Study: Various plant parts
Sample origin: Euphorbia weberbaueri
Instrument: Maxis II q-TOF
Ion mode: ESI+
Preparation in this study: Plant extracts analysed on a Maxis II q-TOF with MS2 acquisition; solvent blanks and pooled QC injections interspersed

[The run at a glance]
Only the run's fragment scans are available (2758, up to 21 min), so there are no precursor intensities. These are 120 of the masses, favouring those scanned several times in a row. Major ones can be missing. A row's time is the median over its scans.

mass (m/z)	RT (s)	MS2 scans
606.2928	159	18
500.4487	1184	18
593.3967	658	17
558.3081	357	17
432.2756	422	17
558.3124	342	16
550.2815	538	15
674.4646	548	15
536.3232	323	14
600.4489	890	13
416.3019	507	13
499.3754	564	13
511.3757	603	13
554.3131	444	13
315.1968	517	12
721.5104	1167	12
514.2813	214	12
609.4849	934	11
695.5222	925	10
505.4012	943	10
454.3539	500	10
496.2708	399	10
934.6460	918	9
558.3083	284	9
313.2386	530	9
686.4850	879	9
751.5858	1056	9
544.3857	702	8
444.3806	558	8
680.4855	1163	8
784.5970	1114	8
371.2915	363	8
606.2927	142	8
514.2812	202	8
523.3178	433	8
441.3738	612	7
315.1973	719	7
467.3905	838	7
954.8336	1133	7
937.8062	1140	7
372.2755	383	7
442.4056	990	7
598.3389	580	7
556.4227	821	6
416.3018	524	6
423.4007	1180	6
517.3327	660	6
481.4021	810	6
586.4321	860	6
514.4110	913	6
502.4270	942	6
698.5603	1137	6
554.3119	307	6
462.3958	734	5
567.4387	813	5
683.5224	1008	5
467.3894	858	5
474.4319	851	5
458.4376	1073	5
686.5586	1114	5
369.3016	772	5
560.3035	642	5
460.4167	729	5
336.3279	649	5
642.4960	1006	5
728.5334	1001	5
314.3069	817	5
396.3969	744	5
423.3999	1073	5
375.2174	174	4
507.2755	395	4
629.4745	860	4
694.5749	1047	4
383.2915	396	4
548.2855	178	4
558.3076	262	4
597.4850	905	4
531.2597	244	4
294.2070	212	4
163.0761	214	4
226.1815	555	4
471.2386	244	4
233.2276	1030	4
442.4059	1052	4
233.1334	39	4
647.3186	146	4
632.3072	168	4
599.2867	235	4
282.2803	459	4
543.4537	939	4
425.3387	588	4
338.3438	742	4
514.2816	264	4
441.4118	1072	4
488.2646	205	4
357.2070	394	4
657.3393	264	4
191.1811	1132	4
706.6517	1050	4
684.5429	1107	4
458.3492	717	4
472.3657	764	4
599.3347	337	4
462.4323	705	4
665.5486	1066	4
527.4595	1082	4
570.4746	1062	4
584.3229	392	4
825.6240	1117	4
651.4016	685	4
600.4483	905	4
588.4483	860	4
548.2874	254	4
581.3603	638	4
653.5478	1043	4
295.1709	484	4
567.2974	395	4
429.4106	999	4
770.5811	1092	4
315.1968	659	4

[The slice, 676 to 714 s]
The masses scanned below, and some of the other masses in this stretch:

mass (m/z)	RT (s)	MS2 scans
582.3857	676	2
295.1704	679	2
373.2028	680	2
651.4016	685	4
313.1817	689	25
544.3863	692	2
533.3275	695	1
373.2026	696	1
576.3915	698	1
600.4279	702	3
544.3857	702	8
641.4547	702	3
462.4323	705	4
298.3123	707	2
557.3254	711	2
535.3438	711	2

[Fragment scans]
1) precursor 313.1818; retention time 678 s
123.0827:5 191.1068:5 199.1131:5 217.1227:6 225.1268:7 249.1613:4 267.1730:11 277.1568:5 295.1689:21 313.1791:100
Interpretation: Best ion formula, uncertain: C20H25O3+. Estimated probability 0.76.
Assigned peaks:
- 313.1791: precursor
- 295.1689: C20H23O2+
- 277.1568: C20H21O+
- 267.1730: C19H23O+
- 249.1613: C19H21+
- 225.1268: C16H17O+
- 217.1227: C14H17O2+
- 199.1131: C14H15O+
- 191.1068: C12H15O2+

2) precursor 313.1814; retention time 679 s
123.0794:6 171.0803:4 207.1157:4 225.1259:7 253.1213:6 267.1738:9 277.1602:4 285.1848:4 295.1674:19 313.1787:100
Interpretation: Best ion formula, uncertain: C20H25O3+. Estimated probability 0.74.
Assigned peaks:
- 313.1787: precursor
- 295.1674: C20H23O2+
- 285.1848: C19H25O2+
- 277.1602: C20H21O+
- 267.1738: C19H23O+
- 253.1213: C17H17O2+
- 225.1259: C16H17O+
- 207.1157: C16H15+
- 171.0803: C12H11O+
- 123.0794: C8H11O+

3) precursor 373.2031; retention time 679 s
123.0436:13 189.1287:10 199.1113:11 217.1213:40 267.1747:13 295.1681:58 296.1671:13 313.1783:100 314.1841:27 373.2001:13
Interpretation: C22H29O5+; most likely C22H28O5 as [M+H]+. No structure assigned. Estimated probability 0.70.
Assigned peaks:
- 373.2001: precursor
- 313.1783: C20H25O3+
- 295.1681: C20H23O2+
- 267.1747: C19H23O+
- 217.1213: C14H17O2+
- 199.1113: C14H15O+
- 189.1287: C13H17O+
- 123.0436: C7H7O2+

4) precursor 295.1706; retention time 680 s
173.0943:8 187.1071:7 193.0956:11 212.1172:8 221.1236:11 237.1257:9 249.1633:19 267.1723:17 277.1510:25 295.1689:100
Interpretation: Best ion formula, uncertain: C20H23O2+.

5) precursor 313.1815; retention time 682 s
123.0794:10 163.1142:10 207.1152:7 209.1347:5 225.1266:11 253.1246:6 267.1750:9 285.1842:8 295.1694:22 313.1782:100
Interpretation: Best ion formula, uncertain: C20H25O3+. Estimated probability 0.74.
Assigned peaks:
- 313.1782: precursor
- 295.1694: C20H23O2+
- 285.1842: C19H25O2+
- 267.1750: C19H23O+
- 253.1246: C17H17O2+
- 225.1266: C16H17O+
- 207.1152: C16H15+
- 123.0794: C8H11O+

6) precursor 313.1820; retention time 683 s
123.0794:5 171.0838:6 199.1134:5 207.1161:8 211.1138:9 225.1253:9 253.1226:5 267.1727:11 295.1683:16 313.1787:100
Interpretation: Best ion formula, uncertain: C20H25O3+. Estimated probability 0.86.
Assigned peaks:
- 313.1787: precursor
- 295.1683: C20H23O2+
- 267.1727: C19H23O+
- 253.1226: C17H17O2+
- 225.1253: C16H17O+
- 211.1138: C15H15O+
- 207.1161: C16H15+
- 199.1134: C14H15O+
- 123.0794: C8H11O+

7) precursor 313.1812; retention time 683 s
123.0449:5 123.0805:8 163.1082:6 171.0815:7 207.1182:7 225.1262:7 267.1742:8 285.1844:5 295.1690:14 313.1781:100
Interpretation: Best ion formula, uncertain: C20H25O3+. Estimated probability 0.76.
Assigned peaks:
- 313.1781: precursor
- 295.1690: C20H23O2+
- 285.1844: C19H25O2+
- 267.1742: C19H23O+
- 225.1262: C16H17O+
- 207.1182: C16H15+
- 171.0815: C12H11O+
- 123.0805: C8H11O+
- 123.0449: C7H7O2+

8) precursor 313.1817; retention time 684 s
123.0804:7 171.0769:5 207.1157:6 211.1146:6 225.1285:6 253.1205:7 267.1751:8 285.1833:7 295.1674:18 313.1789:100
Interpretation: Best ion formula, uncertain: C20H25O3+. Estimated probability 0.74.
Assigned peaks:
- 313.1789: precursor
- 295.1674: C20H23O2+
- 285.1833: C19H25O2+
- 267.1751: C19H23O+
- 253.1205: C17H17O2+
- 225.1285: C16H17O+
- 207.1157: C16H15+
- 123.0804: C8H11O+

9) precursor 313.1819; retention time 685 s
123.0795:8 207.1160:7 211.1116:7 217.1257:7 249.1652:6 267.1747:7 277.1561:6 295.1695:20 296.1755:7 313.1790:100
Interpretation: Best ion formula, uncertain: C20H25O3+. This scan alone may not settle the call. Estimated probability 0.87.
Assigned peaks:
- 313.1790: precursor
- 295.1695: C20H23O2+
- 277.1561: C20H21O+
- 267.1747: C19H23O+
- 249.1652: C19H21+
- 211.1116: C15H15O+
- 207.1160: C16H15+
- 123.0795: C8H11O+

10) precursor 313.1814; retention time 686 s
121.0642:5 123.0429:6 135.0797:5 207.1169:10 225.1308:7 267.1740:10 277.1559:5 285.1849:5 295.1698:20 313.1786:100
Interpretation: Best ion formula, uncertain: C20H25O3+. Estimated probability 0.76.
Assigned peaks:
- 313.1786: precursor
- 295.1698: C20H23O2+
- 285.1849: C19H25O2+
- 277.1559: C20H21O+
- 267.1740: C19H23O+
- 207.1169: C16H15+
- 135.0797: C9H11O+
- 123.0429: C7H7O2+
- 121.0642: C8H9O+

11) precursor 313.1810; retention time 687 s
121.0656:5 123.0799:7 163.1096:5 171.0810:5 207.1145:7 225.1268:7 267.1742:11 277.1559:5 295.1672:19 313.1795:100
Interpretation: Best ion formula, uncertain: C20H25O3+. Estimated probability 0.76.
Assigned peaks:
- 313.1795: precursor
- 295.1672: C20H23O2+
- 277.1559: C20H21O+
- 267.1742: C19H23O+
- 225.1268: C16H17O+
- 207.1145: C16H15+
- 171.0810: C12H11O+
- 163.1096: C11H15O+
- 123.0799: C8H11O+
- 121.0656: C8H9O+

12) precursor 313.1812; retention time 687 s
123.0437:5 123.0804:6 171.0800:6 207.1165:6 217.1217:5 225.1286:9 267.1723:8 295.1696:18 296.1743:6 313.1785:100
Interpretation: Best ion formula, uncertain: C20H25O3+. Estimated probability 0.74.
Assigned peaks:
- 313.1785: precursor
- 295.1696: C20H23O2+
- 267.1723: C19H23O+
- 225.1286: C16H17O+
- 217.1217: C14H17O2+
- 207.1165: C16H15+
- 171.0800: C12H11O+
- 123.0804: C8H11O+
- 123.0437: C7H7O2+

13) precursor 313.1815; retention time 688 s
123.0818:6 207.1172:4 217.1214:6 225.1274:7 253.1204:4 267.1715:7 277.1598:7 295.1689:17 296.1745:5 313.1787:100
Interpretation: Best ion formula, uncertain: C20H25O3+. Estimated probability 0.74.
Assigned peaks:
- 313.1787: precursor
- 295.1689: C20H23O2+
- 277.1598: C20H21O+
- 267.1715: C19H23O+
- 253.1204: C17H17O2+
- 225.1274: C16H17O+
- 217.1214: C14H17O2+
- 207.1172: C16H15+
- 123.0818: C8H11O+

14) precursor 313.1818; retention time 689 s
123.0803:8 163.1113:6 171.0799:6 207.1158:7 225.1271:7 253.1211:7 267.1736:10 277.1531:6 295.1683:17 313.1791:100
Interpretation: Best ion formula, uncertain: C20H25O3+. Estimated probability 0.76.
Assigned peaks:
- 313.1791: precursor
- 295.1683: C20H23O2+
- 267.1736: C19H23O+
- 253.1211: C17H17O2+
- 225.1271: C16H17O+
- 207.1158: C16H15+
- 171.0799: C12H11O+
- 163.1113: C11H15O+
- 123.0803: C8H11O+

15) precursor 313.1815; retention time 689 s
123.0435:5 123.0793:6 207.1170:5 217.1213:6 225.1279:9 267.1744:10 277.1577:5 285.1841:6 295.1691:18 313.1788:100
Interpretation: Best ion formula, uncertain: C20H25O3+. Estimated probability 0.74.
Assigned peaks:
- 313.1788: precursor
- 295.1691: C20H23O2+
- 285.1841: C19H25O2+
- 277.1577: C20H21O+
- 267.1744: C19H23O+
- 225.1279: C16H17O+
- 217.1213: C14H17O2+
- 207.1170: C16H15+
- 123.0793: C8H11O+
- 123.0435: C7H7O2+

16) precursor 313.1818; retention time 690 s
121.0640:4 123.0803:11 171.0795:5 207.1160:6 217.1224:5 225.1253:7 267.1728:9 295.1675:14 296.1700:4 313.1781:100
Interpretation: Best ion formula, uncertain: C20H25O3+. Estimated probability 0.76.
Assigned peaks:
- 313.1781: precursor
- 295.1675: C20H23O2+
- 267.1728: C19H23O+
- 225.1253: C16H17O+
- 217.1224: C14H17O2+
- 207.1160: C16H15+
- 171.0795: C12H11O+
- 123.0803: C8H11O+
- 121.0640: C8H9O+

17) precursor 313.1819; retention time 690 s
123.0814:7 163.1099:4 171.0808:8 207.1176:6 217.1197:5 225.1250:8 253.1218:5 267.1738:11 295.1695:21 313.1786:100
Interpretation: Best ion formula, uncertain: C20H25O3+. Estimated probability 0.76.
Assigned peaks:
- 313.1786: precursor
- 295.1695: C20H23O2+
- 267.1738: C19H23O+
- 253.1218: C17H17O2+
- 225.1250: C16H17O+
- 217.1197: C14H17O2+
- 207.1176: C16H15+
- 171.0808: C12H11O+
- 163.1099: C11H15O+
- 123.0814: C8H11O+

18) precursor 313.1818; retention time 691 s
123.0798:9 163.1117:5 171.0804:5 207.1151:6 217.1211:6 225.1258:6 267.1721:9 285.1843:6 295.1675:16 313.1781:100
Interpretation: Ion formula C20H25O3+; adduct and structure open. This scan alone may not settle the call. Estimated probability 0.98.
Assigned peaks:
- 313.1781: precursor
- 295.1675: C20H23O2+
- 285.1843: C19H25O2+
- 267.1721: C19H23O+
- 225.1258: C16H17O+
- 217.1211: C14H17O2+
- 207.1151: C16H15+
- 171.0804: C12H11O+
- 163.1117: C11H15O+
- 123.0798: C8H11O+

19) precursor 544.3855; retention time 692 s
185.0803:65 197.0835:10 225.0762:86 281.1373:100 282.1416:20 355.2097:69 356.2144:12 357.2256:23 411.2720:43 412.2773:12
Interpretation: Best ion formula, uncertain: C29H54NO8+. Estimated probability 0.68.
Assigned peaks:
- 411.2720: C23H39O6+
- 357.2256: C19H33O6+
- 355.2097: C19H31O6+
- 281.1373: C15H21O5+
- 225.0762: C11H13O5+
- 185.0803: C9H13O4+

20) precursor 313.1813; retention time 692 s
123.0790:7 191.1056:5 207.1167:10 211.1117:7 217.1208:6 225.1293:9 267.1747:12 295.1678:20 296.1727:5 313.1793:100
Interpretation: Best ion formula, uncertain: C20H25O3+. Estimated probability 0.76.
Assigned peaks:
- 313.1793: precursor
- 295.1678: C20H23O2+
- 267.1747: C19H23O+
- 225.1293: C16H17O+
- 217.1208: C14H17O2+
- 211.1117: C15H15O+
- 207.1167: C16H15+
- 191.1056: C12H15O2+
- 123.0790: C8H11O+

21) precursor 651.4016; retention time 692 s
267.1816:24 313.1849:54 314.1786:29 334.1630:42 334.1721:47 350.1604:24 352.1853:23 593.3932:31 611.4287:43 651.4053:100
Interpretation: No formula scored well. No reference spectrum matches.

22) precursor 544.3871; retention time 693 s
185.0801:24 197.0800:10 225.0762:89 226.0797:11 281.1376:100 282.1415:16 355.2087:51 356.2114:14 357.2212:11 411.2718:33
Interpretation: Best ion formula, uncertain: C29H54NO8+. Estimated probability 0.68.
Assigned peaks:
- 411.2718: C23H39O6+
- 355.2087: C19H31O6+
- 281.1376: C15H21O5+
- 225.0762: C11H13O5+
- 197.0800: C10H13O4+
- 185.0801: C9H13O4+

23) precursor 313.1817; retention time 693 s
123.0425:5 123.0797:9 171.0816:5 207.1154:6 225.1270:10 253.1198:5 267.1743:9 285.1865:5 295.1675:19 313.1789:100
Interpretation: Best ion formula, uncertain: C20H25O3+. Estimated probability 0.74.
Assigned peaks:
- 313.1789: precursor
- 295.1675: C20H23O2+
- 285.1865: C19H25O2+
- 267.1743: C19H23O+
- 253.1198: C17H17O2+
- 225.1270: C16H17O+
- 207.1154: C16H15+
- 171.0816: C12H11O+
- 123.0797: C8H11O+
- 123.0425: C7H7O2+

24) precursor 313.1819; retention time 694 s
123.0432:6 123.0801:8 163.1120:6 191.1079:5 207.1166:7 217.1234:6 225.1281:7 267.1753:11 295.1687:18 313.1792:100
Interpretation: Best ion formula, uncertain: C20H25O3+. Estimated probability 0.74.
Assigned peaks:
- 313.1792: precursor
- 295.1687: C20H23O2+
- 267.1753: C19H23O+
- 225.1281: C16H17O+
- 217.1234: C14H17O2+
- 207.1166: C16H15+
- 191.1079: C12H15O2+
- 163.1120: C11H15O+
- 123.0801: C8H11O+
- 123.0432: C7H7O2+

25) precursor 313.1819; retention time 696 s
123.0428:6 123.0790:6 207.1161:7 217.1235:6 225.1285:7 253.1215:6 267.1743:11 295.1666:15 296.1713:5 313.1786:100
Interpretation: Best ion formula, uncertain: C20H25O3+. Estimated probability 0.74.
Assigned peaks:
- 313.1786: precursor
- 295.1666: C20H23O2+
- 267.1743: C19H23O+
- 253.1215: C17H17O2+
- 225.1285: C16H17O+
- 217.1235: C14H17O2+
- 207.1161: C16H15+
- 123.0790: C8H11O+
- 123.0428: C7H7O2+

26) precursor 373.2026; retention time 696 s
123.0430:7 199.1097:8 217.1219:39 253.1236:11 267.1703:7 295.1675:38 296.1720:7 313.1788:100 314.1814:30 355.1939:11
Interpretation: C22H29O5+; most likely C22H28O5 as [M+H]+. No structure assigned. Estimated probability 0.82.
Assigned peaks:
- 355.1939: C22H27O4+
- 313.1788: C20H25O3+
- 295.1675: C20H23O2+
- 253.1236: C17H17O2+
- 217.1219: C14H17O2+
- 199.1097: C14H15O+
- 123.0430: C7H7O2+

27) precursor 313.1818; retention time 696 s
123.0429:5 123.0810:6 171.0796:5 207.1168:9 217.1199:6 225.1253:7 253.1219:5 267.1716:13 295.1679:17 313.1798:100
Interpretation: Best ion formula, uncertain: C20H25O3+. Estimated probability 0.74.
Assigned peaks:
- 313.1798: precursor
- 295.1679: C20H23O2+
- 267.1716: C19H23O+
- 253.1219: C17H17O2+
- 225.1253: C16H17O+
- 217.1199: C14H17O2+
- 207.1168: C16H15+
- 171.0796: C12H11O+
- 123.0810: C8H11O+
- 123.0429: C7H7O2+

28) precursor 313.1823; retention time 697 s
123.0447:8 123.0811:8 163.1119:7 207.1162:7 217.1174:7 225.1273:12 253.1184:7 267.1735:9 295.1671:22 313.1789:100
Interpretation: Best ion formula, uncertain: C20H25O3+. Estimated probability 0.76.
Assigned peaks:
- 313.1789: precursor
- 295.1671: C20H23O2+
- 267.1735: C19H23O+
- 225.1273: C16H17O+
- 207.1162: C16H15+
- 163.1119: C11H15O+
- 123.0811: C8H11O+
- 123.0447: C7H7O2+

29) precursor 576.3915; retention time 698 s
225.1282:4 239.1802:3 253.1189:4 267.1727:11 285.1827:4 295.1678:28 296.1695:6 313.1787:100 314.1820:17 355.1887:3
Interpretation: Best ion formula, uncertain: C33H54NO7+. This scan alone may not settle the call. Estimated probability 0.62.
Assigned peaks:
- 313.1787: C20H25O3+
- 295.1678: C20H23O2+
- 267.1727: C19H23O+
- 225.1282: C16H17O+

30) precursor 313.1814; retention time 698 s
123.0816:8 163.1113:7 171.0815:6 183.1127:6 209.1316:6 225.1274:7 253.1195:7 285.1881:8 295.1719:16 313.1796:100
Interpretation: Best ion formula, uncertain: C20H25O3+. Estimated probability 0.86.
Assigned peaks:
- 313.1796: precursor
- 295.1719: C20H23O2+
- 253.1195: C17H17O2+
- 225.1274: C16H17O+
- 209.1316: C16H17+
- 171.0815: C12H11O+
- 163.1113: C11H15O+
- 123.0816: C8H11O+

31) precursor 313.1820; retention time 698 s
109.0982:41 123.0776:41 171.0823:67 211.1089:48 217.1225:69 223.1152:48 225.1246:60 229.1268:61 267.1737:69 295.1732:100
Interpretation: Ion formula C20H25O3+; adduct and structure open. This scan alone may not settle the call.

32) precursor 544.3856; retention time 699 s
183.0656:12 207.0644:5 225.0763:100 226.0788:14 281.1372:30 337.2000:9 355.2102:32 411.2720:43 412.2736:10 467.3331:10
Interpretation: Best ion formula, uncertain: C29H54NO8+. Estimated probability 0.68.
Assigned peaks:
- 467.3331: C27H47O6+
- 411.2720: C23H39O6+
- 355.2102: C19H31O6+
- 281.1372: C15H21O5+
- 225.0763: C11H13O5+
- 207.0644: C11H11O4+
- 183.0656: C9H11O4+

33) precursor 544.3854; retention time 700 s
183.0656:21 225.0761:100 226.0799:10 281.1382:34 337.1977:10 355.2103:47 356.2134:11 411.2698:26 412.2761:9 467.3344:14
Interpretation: Best ion formula, uncertain: C29H54NO8+. Estimated probability 0.68.
Assigned peaks:
- 467.3344: C27H47O6+
- 411.2698: C23H39O6+
- 355.2103: C19H31O6+
- 281.1382: C15H21O5+
- 225.0761: C11H13O5+
- 183.0656: C9H11O4+

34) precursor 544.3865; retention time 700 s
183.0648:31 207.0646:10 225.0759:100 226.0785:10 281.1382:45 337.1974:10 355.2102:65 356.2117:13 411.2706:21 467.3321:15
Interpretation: Best ion formula, uncertain: C29H54NO8+. Estimated probability 0.57.
Assigned peaks:
- 467.3321: C27H47O6+
- 411.2706: C23H39O6+
- 355.2102: C19H31O6+
- 281.1382: C15H21O5+
- 225.0759: C11H13O5+
- 207.0646: C11H11O4+
- 183.0648: C9H11O4+

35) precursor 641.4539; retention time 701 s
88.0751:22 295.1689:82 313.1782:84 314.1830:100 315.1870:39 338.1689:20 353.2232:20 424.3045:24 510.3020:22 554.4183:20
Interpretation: Low-mass fragments fit 88.0751 C4H10NO+. No formula scored well. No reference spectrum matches.

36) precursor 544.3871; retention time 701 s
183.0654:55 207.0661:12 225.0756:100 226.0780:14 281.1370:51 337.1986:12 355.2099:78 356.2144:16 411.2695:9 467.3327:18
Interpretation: Best ion formula, uncertain: C29H54NO8+. Estimated probability 0.57.
Assigned peaks:
- 467.3327: C27H47O6+
- 411.2695: C23H39O6+
- 355.2099: C19H31O6+
- 281.1370: C15H21O5+
- 225.0756: C11H13O5+
- 207.0661: C11H11O4+
- 183.0654: C9H11O4+

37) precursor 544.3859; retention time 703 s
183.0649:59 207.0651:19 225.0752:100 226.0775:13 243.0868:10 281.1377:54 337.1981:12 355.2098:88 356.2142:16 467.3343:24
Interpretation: No formula scored well. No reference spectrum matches.

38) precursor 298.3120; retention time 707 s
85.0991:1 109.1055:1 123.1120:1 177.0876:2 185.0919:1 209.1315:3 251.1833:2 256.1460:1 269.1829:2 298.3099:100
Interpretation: Low-mass fragments fit 85.0991 C6H13+. No formula scored well. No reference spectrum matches.

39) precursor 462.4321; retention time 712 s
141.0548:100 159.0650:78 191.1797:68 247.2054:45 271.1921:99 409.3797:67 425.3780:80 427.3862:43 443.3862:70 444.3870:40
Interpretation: Best ion formula, uncertain: C30H56NO2+. This scan alone may not settle the call. Much of the strong signal is not assigned to this ion.

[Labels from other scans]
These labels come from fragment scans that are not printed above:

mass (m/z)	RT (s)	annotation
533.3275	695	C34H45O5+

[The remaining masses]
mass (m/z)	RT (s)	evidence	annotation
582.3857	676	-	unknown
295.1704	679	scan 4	tentatively C20H23O2+
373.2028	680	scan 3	probably C22H28O5 [M+H]+
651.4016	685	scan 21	unknown
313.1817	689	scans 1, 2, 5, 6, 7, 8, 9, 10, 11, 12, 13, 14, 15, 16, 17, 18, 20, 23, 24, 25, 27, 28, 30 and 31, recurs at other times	tentatively C20H25O3+ (perhaps background, or a peak's tail)
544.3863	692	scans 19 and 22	tentatively C29H54NO8+
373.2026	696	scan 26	probably C22H28O5 [M+H]+
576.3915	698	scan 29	tentatively C33H54NO7+
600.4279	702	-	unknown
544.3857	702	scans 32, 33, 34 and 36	tentatively C29H54NO8+
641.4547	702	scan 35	unknown
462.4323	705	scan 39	tentatively C30H56NO2+ (the spectrum may be mixed)
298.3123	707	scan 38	unknown
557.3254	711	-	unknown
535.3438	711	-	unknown